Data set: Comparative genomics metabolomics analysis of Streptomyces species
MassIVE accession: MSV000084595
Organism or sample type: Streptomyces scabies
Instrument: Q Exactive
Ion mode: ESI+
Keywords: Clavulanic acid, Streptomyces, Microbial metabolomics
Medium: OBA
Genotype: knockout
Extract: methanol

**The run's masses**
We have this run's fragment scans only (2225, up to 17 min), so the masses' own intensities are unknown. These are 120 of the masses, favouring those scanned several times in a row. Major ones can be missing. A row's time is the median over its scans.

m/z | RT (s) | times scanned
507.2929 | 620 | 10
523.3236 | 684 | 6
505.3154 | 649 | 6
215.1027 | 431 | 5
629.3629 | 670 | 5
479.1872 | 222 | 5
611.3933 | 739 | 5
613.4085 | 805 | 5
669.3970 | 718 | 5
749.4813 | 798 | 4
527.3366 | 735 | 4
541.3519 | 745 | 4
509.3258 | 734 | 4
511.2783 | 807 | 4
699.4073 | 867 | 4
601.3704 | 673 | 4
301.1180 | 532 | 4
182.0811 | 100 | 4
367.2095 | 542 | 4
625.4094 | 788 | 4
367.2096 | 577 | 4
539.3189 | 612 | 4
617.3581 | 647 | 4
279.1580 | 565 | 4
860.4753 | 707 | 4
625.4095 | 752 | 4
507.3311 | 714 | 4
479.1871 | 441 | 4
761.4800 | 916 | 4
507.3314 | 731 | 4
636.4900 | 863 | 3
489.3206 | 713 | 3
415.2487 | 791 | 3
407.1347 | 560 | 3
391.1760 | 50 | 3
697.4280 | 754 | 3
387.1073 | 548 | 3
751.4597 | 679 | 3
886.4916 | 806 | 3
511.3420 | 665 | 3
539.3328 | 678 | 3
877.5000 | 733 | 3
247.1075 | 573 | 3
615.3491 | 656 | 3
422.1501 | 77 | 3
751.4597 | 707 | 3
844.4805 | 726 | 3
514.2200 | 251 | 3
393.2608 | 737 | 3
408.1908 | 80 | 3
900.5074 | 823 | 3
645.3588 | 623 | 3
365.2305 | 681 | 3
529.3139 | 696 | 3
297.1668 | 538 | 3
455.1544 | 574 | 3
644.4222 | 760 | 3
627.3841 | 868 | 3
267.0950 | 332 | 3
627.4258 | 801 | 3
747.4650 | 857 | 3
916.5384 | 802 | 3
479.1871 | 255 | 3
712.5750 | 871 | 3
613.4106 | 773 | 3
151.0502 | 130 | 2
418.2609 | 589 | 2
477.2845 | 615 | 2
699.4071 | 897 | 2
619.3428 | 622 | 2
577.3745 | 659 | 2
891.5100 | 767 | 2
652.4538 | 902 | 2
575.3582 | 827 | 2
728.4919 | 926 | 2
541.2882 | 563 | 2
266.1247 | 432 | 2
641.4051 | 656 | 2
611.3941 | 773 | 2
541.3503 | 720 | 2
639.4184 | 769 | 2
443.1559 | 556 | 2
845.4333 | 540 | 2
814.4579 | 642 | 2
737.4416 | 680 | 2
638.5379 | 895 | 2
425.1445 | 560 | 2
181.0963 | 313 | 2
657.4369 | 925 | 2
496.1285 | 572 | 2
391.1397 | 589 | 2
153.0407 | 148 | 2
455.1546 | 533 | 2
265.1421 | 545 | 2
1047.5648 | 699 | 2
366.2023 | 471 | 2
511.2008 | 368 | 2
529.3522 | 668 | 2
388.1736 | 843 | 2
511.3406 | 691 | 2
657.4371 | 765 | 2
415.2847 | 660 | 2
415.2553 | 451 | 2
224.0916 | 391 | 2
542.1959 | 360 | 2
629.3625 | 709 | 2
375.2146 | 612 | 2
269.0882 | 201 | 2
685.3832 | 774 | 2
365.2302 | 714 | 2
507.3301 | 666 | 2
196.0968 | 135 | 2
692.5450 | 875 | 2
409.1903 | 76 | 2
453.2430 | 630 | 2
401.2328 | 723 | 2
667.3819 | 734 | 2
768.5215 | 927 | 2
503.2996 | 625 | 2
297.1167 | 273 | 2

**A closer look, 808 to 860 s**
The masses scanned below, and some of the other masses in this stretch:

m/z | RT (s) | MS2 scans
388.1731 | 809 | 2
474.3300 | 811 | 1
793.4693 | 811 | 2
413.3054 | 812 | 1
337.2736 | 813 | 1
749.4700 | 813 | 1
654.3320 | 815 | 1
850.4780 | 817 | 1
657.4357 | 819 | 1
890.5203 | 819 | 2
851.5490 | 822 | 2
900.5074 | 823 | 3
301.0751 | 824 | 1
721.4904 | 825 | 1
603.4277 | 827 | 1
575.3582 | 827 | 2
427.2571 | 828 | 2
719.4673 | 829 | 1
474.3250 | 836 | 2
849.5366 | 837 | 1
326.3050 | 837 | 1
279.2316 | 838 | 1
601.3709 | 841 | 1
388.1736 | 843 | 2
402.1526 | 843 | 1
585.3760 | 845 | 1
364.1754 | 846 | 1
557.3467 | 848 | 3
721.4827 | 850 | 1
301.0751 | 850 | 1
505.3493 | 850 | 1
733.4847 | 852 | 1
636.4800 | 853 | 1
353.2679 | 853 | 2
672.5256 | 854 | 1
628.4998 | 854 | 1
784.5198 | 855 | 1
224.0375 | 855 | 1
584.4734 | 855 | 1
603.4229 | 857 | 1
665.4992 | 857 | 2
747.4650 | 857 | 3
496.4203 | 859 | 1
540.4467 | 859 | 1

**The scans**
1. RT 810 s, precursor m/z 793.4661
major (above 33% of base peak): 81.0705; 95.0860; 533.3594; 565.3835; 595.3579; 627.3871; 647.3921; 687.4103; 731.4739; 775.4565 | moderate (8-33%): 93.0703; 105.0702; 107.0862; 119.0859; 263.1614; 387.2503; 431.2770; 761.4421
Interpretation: Precursor loses H2O to 775.4565, CH4O to 761.4421. By mass alone: 119.0859 C9H11+, 105.0702 C8H9+, 95.0860 C7H11+, 93.0703 C7H9+. No confident formula. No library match.

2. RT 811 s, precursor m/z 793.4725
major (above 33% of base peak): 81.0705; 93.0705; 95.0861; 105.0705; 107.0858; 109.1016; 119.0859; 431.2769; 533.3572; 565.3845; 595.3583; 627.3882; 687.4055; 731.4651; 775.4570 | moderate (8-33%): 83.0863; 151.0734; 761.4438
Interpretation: By mass alone: 119.0859 C9H11+, 109.1016 C8H13+, 107.0858 C8H11+, 95.0861 C7H11+, 93.0705 C7H9+. No confident formula. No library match.

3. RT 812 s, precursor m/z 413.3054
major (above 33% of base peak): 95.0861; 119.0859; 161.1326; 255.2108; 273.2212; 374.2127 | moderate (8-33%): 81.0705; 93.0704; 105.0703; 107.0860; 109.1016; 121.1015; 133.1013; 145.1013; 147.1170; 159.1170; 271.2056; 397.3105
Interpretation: The ion is C27H41O3+.
Peak assignments:
  81.0705: C6H9+
  93.0704: C7H9+
  95.0861: C7H11+
  105.0703: C8H9+
  107.0860: C8H11+
  109.1016: C8H13+
  119.0859: C9H11+
  121.1015: C9H13+
  133.1013: C10H13+
  145.1013: C11H13+
  147.1170: C11H15+
  159.1170: C12H15+
  161.1326: C12H17+
  255.2108: C19H27+
  271.2056: C19H27O+
  273.2212: C19H29O+

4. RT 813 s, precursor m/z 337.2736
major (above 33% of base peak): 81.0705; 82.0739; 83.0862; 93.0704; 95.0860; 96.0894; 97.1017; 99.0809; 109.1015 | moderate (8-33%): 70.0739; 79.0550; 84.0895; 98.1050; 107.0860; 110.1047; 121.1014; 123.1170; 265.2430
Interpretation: Tentatively the lipid MG 18:2 (C21H38O4, [M+H-H2O]+).
Peak assignments:
  79.0550: C6H7+
  81.0705: C6H9+
  83.0862: C6H11+
  93.0704: C7H9+
  95.0860: C7H11+
  97.1017: C7H13+
  99.0809: C6H11O+
  107.0860: C8H11+
  109.1015: C8H13+
  121.1014: C9H13+
  123.1170: C9H15+

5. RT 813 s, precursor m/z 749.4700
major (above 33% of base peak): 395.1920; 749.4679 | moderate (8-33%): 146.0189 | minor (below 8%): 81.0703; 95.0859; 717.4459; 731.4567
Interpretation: Candidate ion formulas, none certain: C42H66N2NaO8+, score 0.16. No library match.

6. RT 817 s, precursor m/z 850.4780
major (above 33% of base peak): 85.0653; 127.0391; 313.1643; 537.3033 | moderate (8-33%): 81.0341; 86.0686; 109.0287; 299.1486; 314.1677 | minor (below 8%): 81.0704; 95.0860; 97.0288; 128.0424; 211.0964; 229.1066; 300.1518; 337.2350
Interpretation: Ion C41H72NO17+, likely [M+NH4]+ of C41H68O17; structure open. Class: Saccharolipids.
Candidates for C41H68O17 [M+NH4]+, with the chance of each:
  CC(C)CC(=O)OCC1OC(OC2(COC(=O)CC(C)C)OC(OC(=O)CC(C)C)C(OC(=O)CC(C)C)C2OC(=O)CC(C)C)C(OC(=O)CC(C)C)C(O)C1O, p=0.08
  CC(C)CC(=O)OCC1(OC2OC(CO)C(OC(=O)CC(C)C)C(O)C2OC(=O)CC(C)C)OC(OC(=O)CC(C)C)C(OC(=O)CC(C)C)C1OC(=O)CC(C)C, p=0.04
  CC(C)CC(=O)OCC1(OC2OC(CO)C(O)C(OC(=O)CC(C)C)C2OC(=O)CC(C)C)OC(OC(=O)CC(C)C)C(OC(=O)CC(C)C)C1OC(=O)CC(C)C, p=0.03
  not listed, p=0.85
Peak assignments:
  81.0341: C5H5O+
  81.0704: C6H9+
  85.0653: C5H9O+
  95.0860: C7H11+
  97.0288: C5H5O2+
  109.0287: C6H5O2+
  127.0391: C6H7O3+
  211.0964: C11H15O4+
  229.1066: C11H17O5+
  299.1486: C15H23O6+
  313.1643: C16H25O6+
  314.1677: C23H22O+•

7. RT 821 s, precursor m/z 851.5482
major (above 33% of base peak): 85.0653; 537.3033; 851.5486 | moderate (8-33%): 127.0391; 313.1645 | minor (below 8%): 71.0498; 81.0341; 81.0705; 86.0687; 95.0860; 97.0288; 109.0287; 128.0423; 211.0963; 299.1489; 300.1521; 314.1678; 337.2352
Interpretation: By mass alone: 127.0391 C6H7O3+, 109.0287 C6H5O2+, 97.0288 C5H5O2+, 95.0860 C7H11+, 85.0653 C5H9O+, 81.0341 C5H5O+. No confident formula. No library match.

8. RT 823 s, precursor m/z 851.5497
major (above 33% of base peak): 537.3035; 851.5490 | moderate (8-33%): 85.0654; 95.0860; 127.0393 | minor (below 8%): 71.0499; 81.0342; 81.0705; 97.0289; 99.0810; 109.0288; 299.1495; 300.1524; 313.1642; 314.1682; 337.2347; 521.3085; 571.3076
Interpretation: By mass alone: 127.0393 C6H7O3+, 109.0288 C6H5O2+, 99.0810 C6H11O+, 97.0289 C5H5O2+, 95.0860 C7H11+, 81.0705 C6H9+. No confident formula. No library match.

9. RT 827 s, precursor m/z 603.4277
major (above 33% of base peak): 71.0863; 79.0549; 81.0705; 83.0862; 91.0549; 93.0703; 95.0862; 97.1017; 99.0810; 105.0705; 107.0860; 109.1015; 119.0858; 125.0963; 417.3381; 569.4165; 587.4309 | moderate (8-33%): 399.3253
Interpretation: By mass alone: 125.0963 C8H13O+, 119.0858 C9H11+, 109.1015 C8H13+, 107.0860 C8H11+, 105.0705 C8H9+, 99.0810 C6H11O+, 97.1017 C7H13+, 95.0862 C7H11+, 93.0703 C7H9+. No confident formula. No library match.

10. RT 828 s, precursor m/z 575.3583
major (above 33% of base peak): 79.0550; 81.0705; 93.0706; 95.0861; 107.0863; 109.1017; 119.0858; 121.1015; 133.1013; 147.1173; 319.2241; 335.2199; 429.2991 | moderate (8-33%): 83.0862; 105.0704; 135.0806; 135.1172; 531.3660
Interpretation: The ion is C33H51O8+. This scan alone may not settle the call.
Peak assignments:
  79.0550: C6H7+
  81.0705: C6H9+
  83.0862: C6H11+
  93.0706: C7H9+
  95.0861: C7H11+
  105.0704: C8H9+
  107.0863: C8H11+
  109.1017: C8H13+
  119.0858: C9H11+
  121.1015: C9H13+
  133.1013: C10H13+
  135.0806: C9H11O+
  135.1172: C10H15+
  147.1173: C11H15+

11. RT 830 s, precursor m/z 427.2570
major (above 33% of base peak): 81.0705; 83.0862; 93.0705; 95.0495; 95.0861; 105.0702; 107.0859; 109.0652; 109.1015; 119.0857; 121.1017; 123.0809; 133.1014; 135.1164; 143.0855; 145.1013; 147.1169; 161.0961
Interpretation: By mass alone: 147.1169 C11H15+, 145.1013 C11H13+, 143.0855 C11H11+, 133.1014 C10H13+, 123.0809 C8H11O+, 121.1017 C9H13+, 119.0857 C9H11+, 109.1015 C8H13+, 109.0652 C7H9O+, 107.0859 C8H11+, 105.0702 C8H9+, 95.0861 C7H11+, 95.0495 C6H7O+. No confident formula. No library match.

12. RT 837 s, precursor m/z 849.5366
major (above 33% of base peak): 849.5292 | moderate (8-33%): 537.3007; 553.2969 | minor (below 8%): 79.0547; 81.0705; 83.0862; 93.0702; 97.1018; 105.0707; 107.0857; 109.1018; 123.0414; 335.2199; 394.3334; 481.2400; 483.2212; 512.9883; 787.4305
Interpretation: By mass alone: 109.1018 C8H13+, 107.0857 C8H11+, 97.1018 C7H13+, 93.0702 C7H9+, 79.0547 C6H7+. No confident formula. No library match.

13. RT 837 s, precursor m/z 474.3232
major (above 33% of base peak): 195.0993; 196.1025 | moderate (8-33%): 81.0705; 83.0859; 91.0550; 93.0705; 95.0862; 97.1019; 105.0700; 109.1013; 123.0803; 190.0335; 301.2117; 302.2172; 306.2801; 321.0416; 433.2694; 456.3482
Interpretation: By mass alone: 123.0803 C8H11O+, 109.1013 C8H13+, 105.0700 C8H9+, 93.0705 C7H9+, 83.0859 C6H11+. No confident formula. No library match.

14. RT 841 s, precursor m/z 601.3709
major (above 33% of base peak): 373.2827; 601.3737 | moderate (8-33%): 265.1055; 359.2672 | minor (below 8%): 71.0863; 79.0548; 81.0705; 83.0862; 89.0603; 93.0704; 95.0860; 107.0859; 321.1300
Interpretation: By mass alone: 107.0859 C8H11+, 95.0860 C7H11+, 93.0704 C7H9+, 89.0603 C4H9O2+, 79.0548 C6H7+. No confident formula. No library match.

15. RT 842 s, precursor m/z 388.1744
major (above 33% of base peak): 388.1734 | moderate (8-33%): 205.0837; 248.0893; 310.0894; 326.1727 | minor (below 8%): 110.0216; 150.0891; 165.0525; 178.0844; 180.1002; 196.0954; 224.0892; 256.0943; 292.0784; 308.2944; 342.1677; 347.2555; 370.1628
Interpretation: Ion C19H27NNaO6+, likely [M+Na]+ of C19H27NO6; structure open.
Candidates for C19H27NO6 [M+Na]+, with the chance of each:
  Harzianic acid, CCCC=CC=CC(O)=C1C(=O)C(CC(O)(C(=O)O)C(C)C)N(C)C1=O, p=0.44
  CCCC=CC=CC(O)=C1C(=O)NC(CC(O)(C(=O)O)C(C)CC)C1=O (in silico), p=0.03
  not listed, p=0.53
Peak assignments:
  110.0216: C3H5NNaO2+
  150.0891: C7H13NNaO+
  165.0525: C7H10NaO3+
  178.0844: C8H13NNaO2+
  180.1002: C8H15NNaO2+
  196.0954: C8H15NNaO3+
  205.0837: C10H14NaO3+
  224.0892: C9H15NNaO4+
  248.0893: C11H15NNaO4+
  256.0943: C13H15NNaO3+
  326.1727: C18H25NNaO3+ loss of CH2O3
  342.1677: C18H25NNaO4+ loss of CH2O2
  370.1628: C19H25NNaO5+ loss of H2O
  388.1734: C19H27NNaO6+ precursor

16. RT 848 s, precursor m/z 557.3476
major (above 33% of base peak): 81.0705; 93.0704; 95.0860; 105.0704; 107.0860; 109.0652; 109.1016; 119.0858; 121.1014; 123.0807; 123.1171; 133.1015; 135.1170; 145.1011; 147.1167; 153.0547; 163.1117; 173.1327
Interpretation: Ion C33H49O7+, likely [M+H]+ of C33H48O7; structure open.
Candidates for C33H48O7 [M+H]+, with the chance of each:
  Kazusamycin, CCC(C=CC1OC(=O)C=CC1C)=CC(C)CC=CC(C)=CC(CO)C(=O)C(C)C(O)C(C)CC(C)=CC(=O)O, p=0.10
  not listed, p=0.90
Peak assignments:
  81.0705: C6H9+
  93.0704: C7H9+
  95.0860: C7H11+
  105.0704: C8H9+
  107.0860: C8H11+
  109.0652: C7H9O+
  109.1016: C8H13+
  119.0858: C9H11+
  121.1014: C9H13+
  123.0807: C8H11O+
  123.1171: C9H15+
  133.1015: C10H13+
  135.1170: C10H15+
  145.1011: C11H13+
  147.1167: C11H15+
  153.0547: C8H9O3+
  163.1117: C11H15O+
  173.1327: C13H17+

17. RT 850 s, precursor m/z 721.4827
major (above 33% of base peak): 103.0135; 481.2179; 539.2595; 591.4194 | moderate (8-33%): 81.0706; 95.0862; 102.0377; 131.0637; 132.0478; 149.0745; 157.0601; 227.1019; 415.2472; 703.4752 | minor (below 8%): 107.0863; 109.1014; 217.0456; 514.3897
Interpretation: By mass alone: 109.1014 C8H13+. No confident formula. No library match.

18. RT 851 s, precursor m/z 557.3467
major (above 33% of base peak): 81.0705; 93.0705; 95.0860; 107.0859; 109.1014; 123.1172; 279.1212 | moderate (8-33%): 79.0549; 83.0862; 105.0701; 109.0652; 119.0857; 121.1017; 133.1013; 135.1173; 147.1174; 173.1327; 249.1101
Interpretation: Best ion formula, uncertain: C33H49O7+. This ion alone may not settle the call.
Peak assignments:
  79.0549: C6H7+
  81.0705: C6H9+
  83.0862: C6H11+
  93.0705: C7H9+
  95.0860: C7H11+
  105.0701: C8H9+
  107.0859: C8H11+
  109.0652: C7H9O+
  109.1014: C8H13+
  119.0857: C9H11+
  121.1017: C9H13+
  123.1172: C9H15+
  133.1013: C10H13+
  135.1173: C10H15+
  147.1174: C11H15+
  173.1327: C13H17+

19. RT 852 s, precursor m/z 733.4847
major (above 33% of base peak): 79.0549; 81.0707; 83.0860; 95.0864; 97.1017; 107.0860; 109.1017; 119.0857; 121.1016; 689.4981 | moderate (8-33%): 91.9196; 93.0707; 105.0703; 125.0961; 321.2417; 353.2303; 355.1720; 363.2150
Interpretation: By mass alone: 125.0961 C8H13O+, 121.1016 C9H13+, 119.0857 C9H11+, 109.1017 C8H13+, 107.0860 C8H11+, 105.0703 C8H9+, 97.1017 C7H13+, 83.0860 C6H11+. No confident formula. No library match.

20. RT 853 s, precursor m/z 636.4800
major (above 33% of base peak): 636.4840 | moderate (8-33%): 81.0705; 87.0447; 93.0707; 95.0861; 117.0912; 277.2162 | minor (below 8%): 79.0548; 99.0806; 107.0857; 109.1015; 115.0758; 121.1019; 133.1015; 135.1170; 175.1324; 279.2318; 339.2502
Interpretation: By mass alone: 135.1170 C10H15+, 133.1015 C10H13+, 117.0912 C6H13O2+, 115.0758 C6H11O2+, 109.1015 C8H13+, 107.0857 C8H11+, 99.0806 C6H11O+, 95.0861 C7H11+, 81.0705 C6H9+, 79.0548 C6H7+. No confident formula. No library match.

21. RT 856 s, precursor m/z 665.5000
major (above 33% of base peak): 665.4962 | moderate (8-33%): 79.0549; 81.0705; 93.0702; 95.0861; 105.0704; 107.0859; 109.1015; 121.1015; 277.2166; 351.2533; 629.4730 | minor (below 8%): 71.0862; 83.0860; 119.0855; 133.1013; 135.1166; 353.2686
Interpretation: By mass alone: 135.1166 C10H15+, 133.1013 C10H13+, 121.1015 C9H13+, 119.0855 C9H11+, 109.1015 C8H13+, 107.0859 C8H11+, 105.0704 C8H9+, 95.0861 C7H11+, 93.0702 C7H9+, 83.0860 C6H11+. No confident formula. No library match.

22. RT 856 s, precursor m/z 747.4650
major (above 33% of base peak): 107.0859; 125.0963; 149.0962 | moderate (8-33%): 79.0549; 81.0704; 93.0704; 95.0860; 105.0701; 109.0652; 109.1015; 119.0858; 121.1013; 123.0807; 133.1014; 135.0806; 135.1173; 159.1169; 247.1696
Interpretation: Likely Nigericin, COC1CC(CC2CCC(C)C(C(C)C(=O)O)O2)OC2(OC(C)(C3CCC(C)(C4OC(C5OC(O)(CO)C(C)CC5C)CC4C)O3)CC2C)C1C or a close isomer (C40H68O11, [M+Na]+). This ion alone may not settle the call.
Peak assignments:
  79.0549: C6H7+
  81.0704: C6H9+
  93.0704: C7H9+
  95.0860: C7H11+
  105.0701: C8H9+
  107.0859: C8H11+
  109.0652: C7H9O+
  109.1015: C8H13+
  119.0858: C9H11+
  121.1013: C9H13+
  123.0807: C8H11O+
  125.0963: C8H13O+
  133.1014: C10H13+
  135.0806: C9H11O+
  135.1173: C10H15+
  149.0962: C10H13O+
  159.1169: C12H15+
  247.1696: C16H23O2+

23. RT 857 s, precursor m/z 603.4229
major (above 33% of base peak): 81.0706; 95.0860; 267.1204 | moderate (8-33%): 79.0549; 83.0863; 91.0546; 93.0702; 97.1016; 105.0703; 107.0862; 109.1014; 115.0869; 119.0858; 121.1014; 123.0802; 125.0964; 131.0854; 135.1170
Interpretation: By mass alone: 135.1170 C10H15+, 131.0854 C10H11+, 125.0964 C8H13O+, 123.0802 C8H11O+, 121.1014 C9H13+, 119.0858 C9H11+, 115.0869 C5H11N2O+, 109.1014 C8H13+, 107.0862 C8H11+, 105.0703 C8H9+, 97.1016 C7H13+, 95.0860 C7H11+, 93.0702 C7H9+, 91.0546 C7H7+. No confident formula. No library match.

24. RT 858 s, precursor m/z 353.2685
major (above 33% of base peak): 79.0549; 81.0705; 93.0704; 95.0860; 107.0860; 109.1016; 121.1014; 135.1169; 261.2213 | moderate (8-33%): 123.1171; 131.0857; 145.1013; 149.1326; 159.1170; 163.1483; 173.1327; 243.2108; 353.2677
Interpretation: The ion is C21H37O4+. Class: Fatty Acyls.
Peak assignments:
  79.0549: C6H7+
  81.0705: C6H9+
  93.0704: C7H9+
  95.0860: C7H11+
  107.0860: C8H11+
  109.1016: C8H13+
  121.1014: C9H13+
  123.1171: C9H15+
  131.0857: C10H11+
  135.1169: C10H15+
  145.1013: C11H13+
  149.1326: C11H17+
  159.1170: C12H15+
  163.1483: C12H19+
  173.1327: C13H17+
  243.2108: C18H27+
  261.2213: C18H29O+ loss of C3H8O3
  353.2677: C21H37O4+ precursor

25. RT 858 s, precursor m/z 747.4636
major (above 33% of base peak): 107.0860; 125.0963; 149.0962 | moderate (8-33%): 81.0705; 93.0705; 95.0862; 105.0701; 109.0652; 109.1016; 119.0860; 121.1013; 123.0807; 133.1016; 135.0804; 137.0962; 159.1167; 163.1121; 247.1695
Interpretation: Tentatively Nigericin, COC1CC(CC2CCC(C)C(C(C)C(=O)O)O2)OC2(OC(C)(C3CCC(C)(C4OC(C5OC(O)(CO)C(C)CC5C)CC4C)O3)CC2C)C1C or a related isomer (C40H68O11, [M+Na]+). This ion alone may not settle the call.
Peak assignments:
  81.0705: C6H9+
  93.0705: C7H9+
  95.0862: C7H11+
  105.0701: C8H9+
  107.0860: C8H11+
  109.0652: C7H9O+
  109.1016: C8H13+
  119.0860: C9H11+
  121.1013: C9H13+
  123.0807: C8H11O+
  125.0963: C8H13O+
  133.1016: C10H13+
  135.0804: C9H11O+
  137.0962: C9H13O+
  149.0962: C10H13O+
  159.1167: C12H15+
  163.1121: C11H15O+
  247.1695: C16H23O2+

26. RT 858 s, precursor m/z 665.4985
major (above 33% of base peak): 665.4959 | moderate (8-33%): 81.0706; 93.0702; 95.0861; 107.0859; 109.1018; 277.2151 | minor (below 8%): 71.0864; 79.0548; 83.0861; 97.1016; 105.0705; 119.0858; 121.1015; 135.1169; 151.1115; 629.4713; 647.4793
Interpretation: By mass alone: 151.1115 C10H15O+, 135.1169 C10H15+, 121.1015 C9H13+, 119.0858 C9H11+, 109.1018 C8H13+, 107.0859 C8H11+, 105.0705 C8H9+, 97.1016 C7H13+, 95.0861 C7H11+, 93.0702 C7H9+, 83.0861 C6H11+. No confident formula. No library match.

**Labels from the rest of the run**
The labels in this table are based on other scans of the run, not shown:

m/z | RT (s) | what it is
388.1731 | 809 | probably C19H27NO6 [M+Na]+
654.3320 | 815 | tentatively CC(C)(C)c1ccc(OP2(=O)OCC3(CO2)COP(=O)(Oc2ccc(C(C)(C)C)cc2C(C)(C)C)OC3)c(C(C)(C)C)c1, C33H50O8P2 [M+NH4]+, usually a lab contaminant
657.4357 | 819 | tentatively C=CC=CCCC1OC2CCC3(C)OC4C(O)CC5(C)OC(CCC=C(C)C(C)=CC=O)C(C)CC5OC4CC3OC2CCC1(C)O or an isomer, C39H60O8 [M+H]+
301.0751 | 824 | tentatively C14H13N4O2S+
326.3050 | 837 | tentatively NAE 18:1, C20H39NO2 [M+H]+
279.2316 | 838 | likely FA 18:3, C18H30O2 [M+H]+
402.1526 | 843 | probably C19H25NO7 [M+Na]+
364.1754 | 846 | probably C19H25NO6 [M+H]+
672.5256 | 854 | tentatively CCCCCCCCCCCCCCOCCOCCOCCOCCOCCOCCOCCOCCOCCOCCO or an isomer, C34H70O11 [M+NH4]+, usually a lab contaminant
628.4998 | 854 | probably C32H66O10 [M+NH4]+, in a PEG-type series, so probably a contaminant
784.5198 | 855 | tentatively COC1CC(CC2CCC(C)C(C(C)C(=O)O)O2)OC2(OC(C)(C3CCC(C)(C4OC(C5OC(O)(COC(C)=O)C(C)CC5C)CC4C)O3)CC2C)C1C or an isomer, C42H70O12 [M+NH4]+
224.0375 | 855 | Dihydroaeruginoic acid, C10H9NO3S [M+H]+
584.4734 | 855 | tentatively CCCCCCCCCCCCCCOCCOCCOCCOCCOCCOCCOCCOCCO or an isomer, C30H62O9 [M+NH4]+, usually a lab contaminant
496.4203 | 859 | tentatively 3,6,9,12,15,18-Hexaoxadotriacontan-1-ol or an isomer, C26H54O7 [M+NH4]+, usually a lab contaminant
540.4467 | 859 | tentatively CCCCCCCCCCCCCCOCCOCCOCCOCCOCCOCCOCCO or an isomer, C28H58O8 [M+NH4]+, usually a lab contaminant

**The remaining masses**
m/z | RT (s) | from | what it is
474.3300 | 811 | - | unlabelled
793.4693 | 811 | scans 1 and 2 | unlabelled
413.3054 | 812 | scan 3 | C27H41O3+
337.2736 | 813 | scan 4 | tentatively MG 18:2, C21H38O4 [M+H-H2O]+
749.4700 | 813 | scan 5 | unlabelled
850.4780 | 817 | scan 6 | probably C41H68O17 [M+NH4]+
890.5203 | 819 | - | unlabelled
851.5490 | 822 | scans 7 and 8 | unlabelled
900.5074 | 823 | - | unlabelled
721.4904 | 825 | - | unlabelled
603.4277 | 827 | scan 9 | unlabelled
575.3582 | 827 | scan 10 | probably C33H51O8+
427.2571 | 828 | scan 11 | unlabelled
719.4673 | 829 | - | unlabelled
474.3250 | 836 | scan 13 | unlabelled
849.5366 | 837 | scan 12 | unlabelled
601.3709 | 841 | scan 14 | unlabelled
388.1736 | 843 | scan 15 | probably C19H27NO6 [M+Na]+
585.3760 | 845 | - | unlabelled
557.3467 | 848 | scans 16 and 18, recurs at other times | probably C33H48O7 [M+H]+ (perhaps background, or a peak's tail)
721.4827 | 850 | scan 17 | unlabelled
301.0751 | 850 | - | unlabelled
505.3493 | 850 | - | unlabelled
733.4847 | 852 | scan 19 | unlabelled
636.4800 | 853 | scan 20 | unlabelled
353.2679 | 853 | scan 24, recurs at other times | C21H37O4+ (perhaps background, or a peak's tail)
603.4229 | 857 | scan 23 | unlabelled
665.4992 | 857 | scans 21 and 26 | unlabelled
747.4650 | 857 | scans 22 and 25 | likely Nigericin or an isomer, C40H68O11 [M+Na]+